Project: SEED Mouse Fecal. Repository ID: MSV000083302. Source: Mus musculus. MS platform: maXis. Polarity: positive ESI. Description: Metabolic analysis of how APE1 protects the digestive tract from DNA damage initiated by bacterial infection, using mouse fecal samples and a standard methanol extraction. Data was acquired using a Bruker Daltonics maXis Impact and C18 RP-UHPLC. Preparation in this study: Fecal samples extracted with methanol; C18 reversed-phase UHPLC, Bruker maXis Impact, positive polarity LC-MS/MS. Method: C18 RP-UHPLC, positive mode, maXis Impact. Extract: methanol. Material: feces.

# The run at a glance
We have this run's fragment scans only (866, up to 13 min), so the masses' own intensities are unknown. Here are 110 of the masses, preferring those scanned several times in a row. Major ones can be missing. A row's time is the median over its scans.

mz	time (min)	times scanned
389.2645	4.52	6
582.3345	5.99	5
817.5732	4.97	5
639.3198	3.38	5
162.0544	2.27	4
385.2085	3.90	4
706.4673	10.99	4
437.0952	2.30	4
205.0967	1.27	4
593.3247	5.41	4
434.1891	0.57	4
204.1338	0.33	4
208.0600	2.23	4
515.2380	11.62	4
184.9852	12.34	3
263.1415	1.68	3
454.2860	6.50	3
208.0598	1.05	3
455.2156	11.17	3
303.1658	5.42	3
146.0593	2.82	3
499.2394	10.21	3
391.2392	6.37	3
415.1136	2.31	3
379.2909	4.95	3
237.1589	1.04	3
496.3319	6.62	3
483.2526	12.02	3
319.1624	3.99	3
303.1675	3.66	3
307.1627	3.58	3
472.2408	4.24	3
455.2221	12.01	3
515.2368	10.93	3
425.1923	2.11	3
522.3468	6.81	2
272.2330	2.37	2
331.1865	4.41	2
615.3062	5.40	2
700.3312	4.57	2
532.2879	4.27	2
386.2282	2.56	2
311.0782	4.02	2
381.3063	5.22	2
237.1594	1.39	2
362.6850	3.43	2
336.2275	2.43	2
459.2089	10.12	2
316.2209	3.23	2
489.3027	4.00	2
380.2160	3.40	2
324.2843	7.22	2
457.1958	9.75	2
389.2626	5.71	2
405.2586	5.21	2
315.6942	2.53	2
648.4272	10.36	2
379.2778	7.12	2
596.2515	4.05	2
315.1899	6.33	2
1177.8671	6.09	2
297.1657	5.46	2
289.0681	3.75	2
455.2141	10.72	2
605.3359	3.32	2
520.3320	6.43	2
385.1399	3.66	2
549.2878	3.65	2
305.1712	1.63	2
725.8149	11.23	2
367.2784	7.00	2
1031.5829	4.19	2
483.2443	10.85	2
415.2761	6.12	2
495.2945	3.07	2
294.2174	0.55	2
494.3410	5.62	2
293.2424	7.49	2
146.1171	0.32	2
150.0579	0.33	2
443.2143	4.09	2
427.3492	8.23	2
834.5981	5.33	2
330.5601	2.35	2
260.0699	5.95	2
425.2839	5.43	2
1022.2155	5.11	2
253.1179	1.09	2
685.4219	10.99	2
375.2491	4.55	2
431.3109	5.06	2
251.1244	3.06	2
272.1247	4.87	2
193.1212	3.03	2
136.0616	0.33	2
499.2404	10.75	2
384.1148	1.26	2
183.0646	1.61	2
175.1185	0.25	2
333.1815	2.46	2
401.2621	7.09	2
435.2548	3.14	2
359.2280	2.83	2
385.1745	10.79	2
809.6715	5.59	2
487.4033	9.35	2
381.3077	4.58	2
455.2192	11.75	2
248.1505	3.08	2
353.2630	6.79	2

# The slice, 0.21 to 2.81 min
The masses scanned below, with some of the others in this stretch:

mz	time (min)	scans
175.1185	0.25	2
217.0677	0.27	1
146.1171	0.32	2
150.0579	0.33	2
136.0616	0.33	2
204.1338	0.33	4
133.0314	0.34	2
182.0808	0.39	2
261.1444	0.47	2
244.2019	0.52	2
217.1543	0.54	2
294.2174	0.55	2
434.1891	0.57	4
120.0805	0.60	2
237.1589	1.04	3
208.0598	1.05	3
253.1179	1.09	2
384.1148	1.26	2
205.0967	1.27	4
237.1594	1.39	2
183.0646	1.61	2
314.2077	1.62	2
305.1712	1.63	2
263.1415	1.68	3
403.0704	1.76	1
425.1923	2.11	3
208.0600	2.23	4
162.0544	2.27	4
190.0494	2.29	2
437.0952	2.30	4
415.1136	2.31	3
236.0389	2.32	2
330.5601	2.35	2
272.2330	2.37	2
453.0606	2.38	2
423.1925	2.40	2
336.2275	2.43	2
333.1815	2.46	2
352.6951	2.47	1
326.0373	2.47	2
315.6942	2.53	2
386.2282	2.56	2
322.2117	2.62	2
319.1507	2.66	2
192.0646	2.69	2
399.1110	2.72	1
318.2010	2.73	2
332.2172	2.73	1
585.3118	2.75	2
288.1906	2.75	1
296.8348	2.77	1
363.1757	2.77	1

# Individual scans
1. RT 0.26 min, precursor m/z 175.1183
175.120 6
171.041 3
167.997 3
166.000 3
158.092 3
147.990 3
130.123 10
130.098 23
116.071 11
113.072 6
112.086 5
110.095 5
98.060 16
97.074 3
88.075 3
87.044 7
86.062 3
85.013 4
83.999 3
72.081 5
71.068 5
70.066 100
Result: [M+H]+ of C6H14N4O2, probably Arginine, NC(N)=NCCCC(N)C(=O)O. Confidence 0.81. Likely class: Carboxylic acids and derivatives.
Structure candidates for C6H14N4O2 [M+H]+, most likely first: 0.81 Arginine, NC(N)=NCCCC(N)C(=O)O; 0.19 not listed
Peak formulas, by exact mass: 175.120: precursor; 130.098: C5H12N3O+; 116.071: C5H10NO2+; 113.072: C5H9N2O+; 112.086: C5H10N3+; 98.060: C5H8NO+; 87.044: C4H7O2+; 72.081: C4H10N+; 70.066: C4H8N+

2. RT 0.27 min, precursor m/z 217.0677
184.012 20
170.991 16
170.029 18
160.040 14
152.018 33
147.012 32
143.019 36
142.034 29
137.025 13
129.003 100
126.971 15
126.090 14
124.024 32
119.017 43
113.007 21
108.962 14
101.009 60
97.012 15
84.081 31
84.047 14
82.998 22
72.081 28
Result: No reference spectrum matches. No formula scored well. Neutral losses: C2H5NO2 to 142.034.

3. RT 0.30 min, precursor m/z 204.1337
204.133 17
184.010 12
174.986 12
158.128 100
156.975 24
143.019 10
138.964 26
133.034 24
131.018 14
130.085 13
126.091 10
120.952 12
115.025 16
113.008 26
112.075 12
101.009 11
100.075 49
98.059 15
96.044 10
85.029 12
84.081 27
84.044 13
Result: Best ion formula, uncertain: C8H18N3O3+. This scan alone may not settle the call. Confidence 0.83.
Peak formulas, by exact mass: 204.133: precursor; 158.128: C7H16N3O+; 130.085: C6H12NO2+; 126.091: C7H12NO+; 112.075: C6H10NO+; 100.075: C5H10NO+; 98.059: C5H8NO+; 96.044: C5H6NO+; 85.029: C4H5O2+; 84.081: C5H10N+; 84.044: C4H6NO+

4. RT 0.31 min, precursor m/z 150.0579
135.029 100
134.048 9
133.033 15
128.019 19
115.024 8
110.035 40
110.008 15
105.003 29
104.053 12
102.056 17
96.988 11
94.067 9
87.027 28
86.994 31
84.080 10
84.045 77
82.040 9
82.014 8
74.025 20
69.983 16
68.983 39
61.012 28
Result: Ion formula C5H12NO2S+; adduct and structure open. Much of the strong signal is not assigned to this ion.

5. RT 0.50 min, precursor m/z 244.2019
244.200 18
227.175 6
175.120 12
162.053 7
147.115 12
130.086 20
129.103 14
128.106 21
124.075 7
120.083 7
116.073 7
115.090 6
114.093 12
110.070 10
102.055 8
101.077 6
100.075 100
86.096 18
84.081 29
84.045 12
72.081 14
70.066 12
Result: Likely formula C12H25N3O2 ([M+H]+, ion C12H26N3O2+). Confidence 0.88.
Structure candidates for C12H25N3O2 [M+H]+, most likely first: 0.06 CCC(=O)NCCCCNCCCNC(C)=O (in silico); 0.06 CC(=O)NCCCCCNCCCNC(C)=O (in silico); 0.88 not listed
Peak formulas, by exact mass: 244.200: precursor; 227.175: C12H23N2O2+; 147.115: C11H15+; 130.086: C6H12NO2+; 129.103: C6H13N2O+; 128.106: C7H14NO+; 124.075: C7H10NO+; 114.093: C6H12NO+; 110.070: C5H8N3+; 102.055: C4H8NO2+; 100.075: C5H10NO+; 86.096: C5H12N+; 84.081: C5H10N+; 84.045: C4H6NO+; 72.081: C4H10N+; 70.066: C4H8N+

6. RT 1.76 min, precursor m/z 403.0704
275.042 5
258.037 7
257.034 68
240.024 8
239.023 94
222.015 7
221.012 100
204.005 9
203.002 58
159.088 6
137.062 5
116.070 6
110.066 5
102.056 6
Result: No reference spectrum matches. Formula candidates: C17H15N4O6S+, score 0.12. By mass alone: 116.070 C5H10NO2+, 102.056 C4H8NO2+.

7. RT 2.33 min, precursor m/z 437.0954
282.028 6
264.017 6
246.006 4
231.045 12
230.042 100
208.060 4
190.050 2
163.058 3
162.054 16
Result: Best ion formula, uncertain: C20H18N2NaO8+. Confidence 0.87.
Peak formulas, by exact mass: 162.054: C9H8NO2+

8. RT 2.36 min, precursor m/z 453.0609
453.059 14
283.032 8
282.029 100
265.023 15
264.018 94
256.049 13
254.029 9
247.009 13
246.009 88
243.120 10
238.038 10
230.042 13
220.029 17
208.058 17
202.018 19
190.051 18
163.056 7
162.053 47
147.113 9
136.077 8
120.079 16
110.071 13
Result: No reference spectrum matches. Formula candidates: C15H21N2O10S2+, score 0.11.

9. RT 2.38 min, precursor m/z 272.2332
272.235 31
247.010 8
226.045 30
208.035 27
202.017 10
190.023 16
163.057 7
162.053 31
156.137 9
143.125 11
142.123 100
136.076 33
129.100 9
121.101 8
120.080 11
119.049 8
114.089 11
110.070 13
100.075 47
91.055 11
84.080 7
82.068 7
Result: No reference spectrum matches. Formula candidates: C14H30N3O2+, score 0.21. By mass alone: 84.080 C5H10N+.

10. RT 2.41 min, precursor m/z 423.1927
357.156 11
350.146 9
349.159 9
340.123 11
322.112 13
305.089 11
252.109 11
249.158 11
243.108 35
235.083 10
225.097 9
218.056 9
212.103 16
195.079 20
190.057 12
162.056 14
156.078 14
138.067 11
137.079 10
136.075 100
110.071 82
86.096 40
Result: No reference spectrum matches. Formula candidates: C17H31N2O10+, score 0.10. By mass alone: 86.096 C5H12N+. Possible markers: 86.096 (leucine or isoleucine immonium).

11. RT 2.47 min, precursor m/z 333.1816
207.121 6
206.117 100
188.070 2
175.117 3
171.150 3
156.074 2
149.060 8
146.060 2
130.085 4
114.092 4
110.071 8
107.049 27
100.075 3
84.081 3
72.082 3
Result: Best ion formula, uncertain: C18H25N2O4+. The call may need more than this one scan. Confidence 0.57.
Peak formulas, by exact mass: 206.117: C12H16NO2+; 149.060: C9H9O2+; 107.049: C7H7O+

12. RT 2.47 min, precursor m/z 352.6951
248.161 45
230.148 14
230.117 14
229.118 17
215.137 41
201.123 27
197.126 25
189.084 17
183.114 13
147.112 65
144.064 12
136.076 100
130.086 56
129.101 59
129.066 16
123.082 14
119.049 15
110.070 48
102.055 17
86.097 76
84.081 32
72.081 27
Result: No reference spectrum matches. No formula scored well. By mass alone: 102.055 C4H8NO2+, 86.097 C5H12N+, 84.081 C5H10N+, 72.081 C4H10N+. Possible markers: 86.097 (leucine or isoleucine immonium), 84.081 (lysine or pipecolate immonium).

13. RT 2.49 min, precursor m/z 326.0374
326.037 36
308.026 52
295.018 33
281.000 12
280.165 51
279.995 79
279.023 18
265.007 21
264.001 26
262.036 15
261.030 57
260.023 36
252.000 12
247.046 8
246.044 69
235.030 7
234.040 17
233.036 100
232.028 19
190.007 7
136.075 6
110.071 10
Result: [M+H]+ of C11H11N5O3S2, probably Urothion, CSc1c(C(O)CO)sc2nc3nc(N)[nH]c(=O)c3nc12. Confidence 0.78.
Structure candidates for C11H11N5O3S2 [M+H]+, most likely first: 0.78 Urothion, CSc1c(C(O)CO)sc2nc3nc(N)[nH]c(=O)c3nc12; 0.22 not listed
Peak formulas, by exact mass: 326.037: precursor; 308.026: C11H10N5O2S2+; 279.995: C9H6N5O2S2+; 264.001: C9H6N5OS2+; 252.000: C8H6N5OS2+; 232.028: C9H6N5OS+; 136.075: C8H10NO+; 110.071: C5H8N3+

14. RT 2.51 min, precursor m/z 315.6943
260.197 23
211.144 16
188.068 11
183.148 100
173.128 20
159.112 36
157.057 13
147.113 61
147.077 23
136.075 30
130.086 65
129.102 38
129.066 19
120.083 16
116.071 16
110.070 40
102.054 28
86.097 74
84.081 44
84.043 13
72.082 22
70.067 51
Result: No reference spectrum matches. No formula scored well. By mass alone: 102.054 C4H8NO2+, 86.097 C5H12N+, 84.081 C5H10N+, 72.082 C4H10N+. Possible markers: 86.097 (leucine or isoleucine immonium), 84.081 (lysine or pipecolate immonium).

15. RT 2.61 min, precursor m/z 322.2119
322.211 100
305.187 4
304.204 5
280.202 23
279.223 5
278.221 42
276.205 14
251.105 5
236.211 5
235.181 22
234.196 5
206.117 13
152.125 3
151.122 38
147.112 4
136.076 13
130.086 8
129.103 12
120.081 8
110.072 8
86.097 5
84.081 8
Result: Ion formula C17H28N3O3+; adduct and structure open. This scan alone may not settle the call. Confidence 0.91.
Peak formulas, by exact mass: 322.211: precursor; 305.187: C17H25N2O3+; 304.204: C17H26N3O2+; 280.202: C15H26N3O2+; 278.221: C16H28N3O+; 276.205: C16H26N3O+; 236.211: C14H26N3+; 235.181: C14H23N2O+; 234.196: C14H24N3+; 206.117: C12H16NO2+; 151.122: C9H15N2+; 147.112: C6H15N2O2+; 136.076: C8H10NO+; 130.086: C6H12NO2+; 129.103: C6H13N2O+; 120.081: C8H10N+; 110.072: C5H8N3+; 86.097: C5H12N+; 84.081: C5H10N+

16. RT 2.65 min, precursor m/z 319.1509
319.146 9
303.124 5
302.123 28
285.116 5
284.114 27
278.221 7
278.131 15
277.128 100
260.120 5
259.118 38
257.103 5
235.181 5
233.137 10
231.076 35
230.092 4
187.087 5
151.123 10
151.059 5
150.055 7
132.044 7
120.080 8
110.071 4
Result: Best ion formula, uncertain: C14H19N6O3+. This scan alone may not settle the call. Confidence 0.73.
Peak formulas, by exact mass: 319.146: precursor; 302.123: C14H16N5O3+; 284.114: C14H14N5O2+; 277.128: C13H17N4O3+; 259.118: C13H15N4O2+; 257.103: C13H13N4O2+; 233.137: C12H17N4O+; 231.076: C12H11N2O3+; 230.092: C12H12N3O2+; 187.087: C11H11N2O+; 151.123: C9H15N2+; 151.059: C6H7N4O+; 150.055: C8H8NO2+; 132.044: C8H6NO+; 120.080: C8H10N+; 110.071: C5H8N3+

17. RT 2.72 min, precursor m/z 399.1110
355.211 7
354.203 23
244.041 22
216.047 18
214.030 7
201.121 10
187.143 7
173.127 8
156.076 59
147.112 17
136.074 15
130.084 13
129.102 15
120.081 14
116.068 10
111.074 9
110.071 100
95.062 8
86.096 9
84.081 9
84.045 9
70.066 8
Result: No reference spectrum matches. No formula scored well. By mass alone: 86.096 C5H12N+, 84.081 C5H10N+, 84.045 C4H6NO+, 70.066 C4H8N+.

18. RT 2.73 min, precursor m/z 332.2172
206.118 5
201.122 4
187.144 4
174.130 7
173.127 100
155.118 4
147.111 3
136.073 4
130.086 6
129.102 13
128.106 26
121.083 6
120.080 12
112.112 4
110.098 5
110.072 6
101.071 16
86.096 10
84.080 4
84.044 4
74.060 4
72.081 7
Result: Likely formula C15H29N3O5 ([M+H]+, ion C15H30N3O5+). Confidence 0.97.
Structure candidates for C15H29N3O5 [M+H]+, most likely first: 0.19 Thr-Val-Ile, CCC(C)C(NC(=O)C(NC(=O)C(N)C(C)O)C(C)C)C(=O)O; 0.17 Thr-Val-Leu, CC(C)CC(NC(=O)C(NC(=O)C(N)C(C)O)C(C)C)C(=O)O; 0.64 not listed
Peak formulas, by exact mass: 206.118: C12H16NO2+; 201.122: C9H17N2O3+; 187.144: C9H19N2O2+; 173.127: C8H17N2O2+; 130.086: C6H12NO2+; 129.102: C6H13N2O+; 128.106: C7H14NO+; 120.080: C8H10N+; 112.112: C7H14N+; 110.098: C7H12N+; 110.072: C5H8N3+; 101.071: C4H9N2O+; 86.096: C5H12N+; 84.080: C5H10N+; 84.044: C4H6NO+; 74.060: C3H8NO+; 72.081: C4H10N+

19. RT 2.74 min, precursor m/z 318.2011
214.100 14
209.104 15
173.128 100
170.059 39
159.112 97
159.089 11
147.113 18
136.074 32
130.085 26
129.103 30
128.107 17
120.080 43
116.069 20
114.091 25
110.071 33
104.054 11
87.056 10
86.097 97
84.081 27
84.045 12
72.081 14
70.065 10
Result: Likely formula C14H27N3O5 ([M+H]+, ion C14H28N3O5+). This scan alone may not settle the call. Confidence 0.87.
Structure candidates for C14H27N3O5 [M+H]+, most likely first: 0.08 Ser-Ile-Val, CCC(C)C(NC(=O)C(N)CO)C(=O)NC(C(=O)O)C(C)C; 0.07 Ser-Leu-Val, CC(C)CC(NC(=O)C(N)CO)C(=O)NC(C(=O)O)C(C)C; 0.03 Ser-Val-Ile, CCC(C)C(NC(=O)C(NC(=O)C(N)CO)C(C)C)C(=O)O; 0.03 Leu-Ser-Val, CC(C)CC(N)C(=O)NC(CO)C(=O)NC(C(=O)O)C(C)C; 0.79 not listed
Peak formulas, by exact mass: 173.128: C8H17N2O2+; 170.059: C11H8NO+; 159.112: C7H15N2O2+; 159.089: C10H11N2+; 147.113: C6H15N2O2+; 136.074: C8H10NO+; 130.085: C6H12NO2+; 129.103: C6H13N2O+; 128.107: C7H14NO+; 120.080: C8H10N+; 116.069: C5H10NO2+; 114.091: C6H12NO+; 110.071: C5H8N3+; 87.056: C3H7N2O+; 86.097: C5H12N+; 84.081: C5H10N+; 84.045: C4H6NO+; 72.081: C4H10N+; 70.065: C4H8N+

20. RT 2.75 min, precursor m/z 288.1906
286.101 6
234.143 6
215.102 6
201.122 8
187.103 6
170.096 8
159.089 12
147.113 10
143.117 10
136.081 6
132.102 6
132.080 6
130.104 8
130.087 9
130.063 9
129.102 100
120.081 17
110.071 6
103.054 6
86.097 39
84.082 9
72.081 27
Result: Best ion formula, uncertain: C13H26N3O4+. Confidence 0.54.
Structure candidates for C13H25N3O4 [M+H]+, most likely first: 0.16 Gly-Val-Ile, CCC(C)C(NC(=O)C(NC(=O)CN)C(C)C)C(=O)O; 0.05 Gly-Val-Leu, CC(C)CC(NC(=O)C(NC(=O)CN)C(C)C)C(=O)O; 0.05 Gly-Ile-Val, CCC(C)C(NC(=O)CN)C(=O)NC(C(=O)O)C(C)C; 0.74 not listed
Peak formulas, by exact mass: 234.143: C9H20N3O4+; 215.102: C9H15N2O4+; 201.122: C9H17N2O3+; 170.096: C12H12N+; 159.089: C10H11N2+; 147.113: C6H15N2O2+; 143.117: C7H15N2O+; 132.102: C6H14NO2+; 132.080: C9H10N+; 130.087: C6H12NO2+; 130.063: C9H8N+; 129.102: C6H13N2O+; 120.081: C8H10N+; 110.071: C5H8N3+; 103.054: C8H7+; 86.097: C5H12N+; 84.082: C5H10N+; 72.081: C4H10N+

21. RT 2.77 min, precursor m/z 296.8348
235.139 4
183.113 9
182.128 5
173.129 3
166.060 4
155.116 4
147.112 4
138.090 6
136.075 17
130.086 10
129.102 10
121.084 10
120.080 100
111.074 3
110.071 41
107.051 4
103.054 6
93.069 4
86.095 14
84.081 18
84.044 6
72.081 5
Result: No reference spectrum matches. No formula scored well. By mass alone: 86.095 C5H12N+, 84.081 C5H10N+, 72.081 C4H10N+. Possible markers: 84.081 (lysine or pipecolate immonium).

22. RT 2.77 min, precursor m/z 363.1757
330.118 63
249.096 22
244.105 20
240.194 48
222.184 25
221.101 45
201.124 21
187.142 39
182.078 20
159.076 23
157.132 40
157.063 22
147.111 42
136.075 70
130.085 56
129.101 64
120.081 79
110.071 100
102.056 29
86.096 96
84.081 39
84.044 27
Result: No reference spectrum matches. Formula candidates: C15H27N2O8+, score 0.08. Neutral losses: C6H10O5 to 201.124, C6H8O6 to 187.142. By mass alone: 147.111 C6H15N2O2+, 102.056 C4H8NO2+, 86.096 C5H12N+, 84.081 C5H10N+. Possible markers: 86.096 (leucine or isoleucine immonium), 84.081 (lysine or pipecolate immonium).

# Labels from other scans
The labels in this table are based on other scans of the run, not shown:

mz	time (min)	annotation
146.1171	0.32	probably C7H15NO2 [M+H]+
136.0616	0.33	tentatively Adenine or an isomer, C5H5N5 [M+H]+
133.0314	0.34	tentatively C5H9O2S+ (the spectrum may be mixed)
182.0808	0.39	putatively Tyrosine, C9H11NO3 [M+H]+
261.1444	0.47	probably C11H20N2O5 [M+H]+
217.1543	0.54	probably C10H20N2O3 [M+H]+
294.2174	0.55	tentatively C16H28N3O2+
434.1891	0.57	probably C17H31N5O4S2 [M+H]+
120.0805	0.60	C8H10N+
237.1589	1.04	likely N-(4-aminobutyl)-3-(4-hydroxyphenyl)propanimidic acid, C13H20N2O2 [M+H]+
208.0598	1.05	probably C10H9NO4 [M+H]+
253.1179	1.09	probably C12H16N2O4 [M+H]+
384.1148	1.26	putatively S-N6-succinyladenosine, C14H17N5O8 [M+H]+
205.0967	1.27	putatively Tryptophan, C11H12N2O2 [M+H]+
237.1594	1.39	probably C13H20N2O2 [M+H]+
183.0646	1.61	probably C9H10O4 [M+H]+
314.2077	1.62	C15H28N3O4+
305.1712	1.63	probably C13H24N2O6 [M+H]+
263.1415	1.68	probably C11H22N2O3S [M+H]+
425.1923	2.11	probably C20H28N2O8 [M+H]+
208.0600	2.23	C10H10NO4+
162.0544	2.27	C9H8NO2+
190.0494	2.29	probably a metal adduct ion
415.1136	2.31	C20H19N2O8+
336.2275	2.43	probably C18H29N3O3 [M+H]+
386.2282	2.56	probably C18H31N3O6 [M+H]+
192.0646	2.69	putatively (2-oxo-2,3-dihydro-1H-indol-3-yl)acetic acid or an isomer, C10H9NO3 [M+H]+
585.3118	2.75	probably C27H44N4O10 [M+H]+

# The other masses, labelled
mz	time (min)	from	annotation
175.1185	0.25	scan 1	likely Arginine, C6H14N4O2 [M+H]+
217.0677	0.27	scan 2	unassigned
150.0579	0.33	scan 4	probably C5H12NO2S+ (the spectrum may be mixed)
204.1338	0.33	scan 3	tentatively C8H18N3O3+
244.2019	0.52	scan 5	probably C12H25N3O2 [M+H]+
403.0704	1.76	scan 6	unassigned
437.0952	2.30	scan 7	tentatively C20H18N2NaO8+
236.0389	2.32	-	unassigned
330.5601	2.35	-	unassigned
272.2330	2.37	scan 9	unassigned
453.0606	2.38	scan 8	unassigned
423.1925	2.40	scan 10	unassigned
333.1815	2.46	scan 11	tentatively C18H25N2O4+
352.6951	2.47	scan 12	unassigned
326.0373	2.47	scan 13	likely Urothion, C11H11N5O3S2 [M+H]+
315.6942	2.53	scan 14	unassigned
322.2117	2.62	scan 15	probably C17H28N3O3+
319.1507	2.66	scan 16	tentatively C14H19N6O3+
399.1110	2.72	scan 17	unassigned
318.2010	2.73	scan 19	probably C14H27N3O5 [M+H]+
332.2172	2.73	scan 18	probably C15H29N3O5 [M+H]+
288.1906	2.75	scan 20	tentatively C13H26N3O4+
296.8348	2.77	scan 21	unassigned
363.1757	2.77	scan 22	unassigned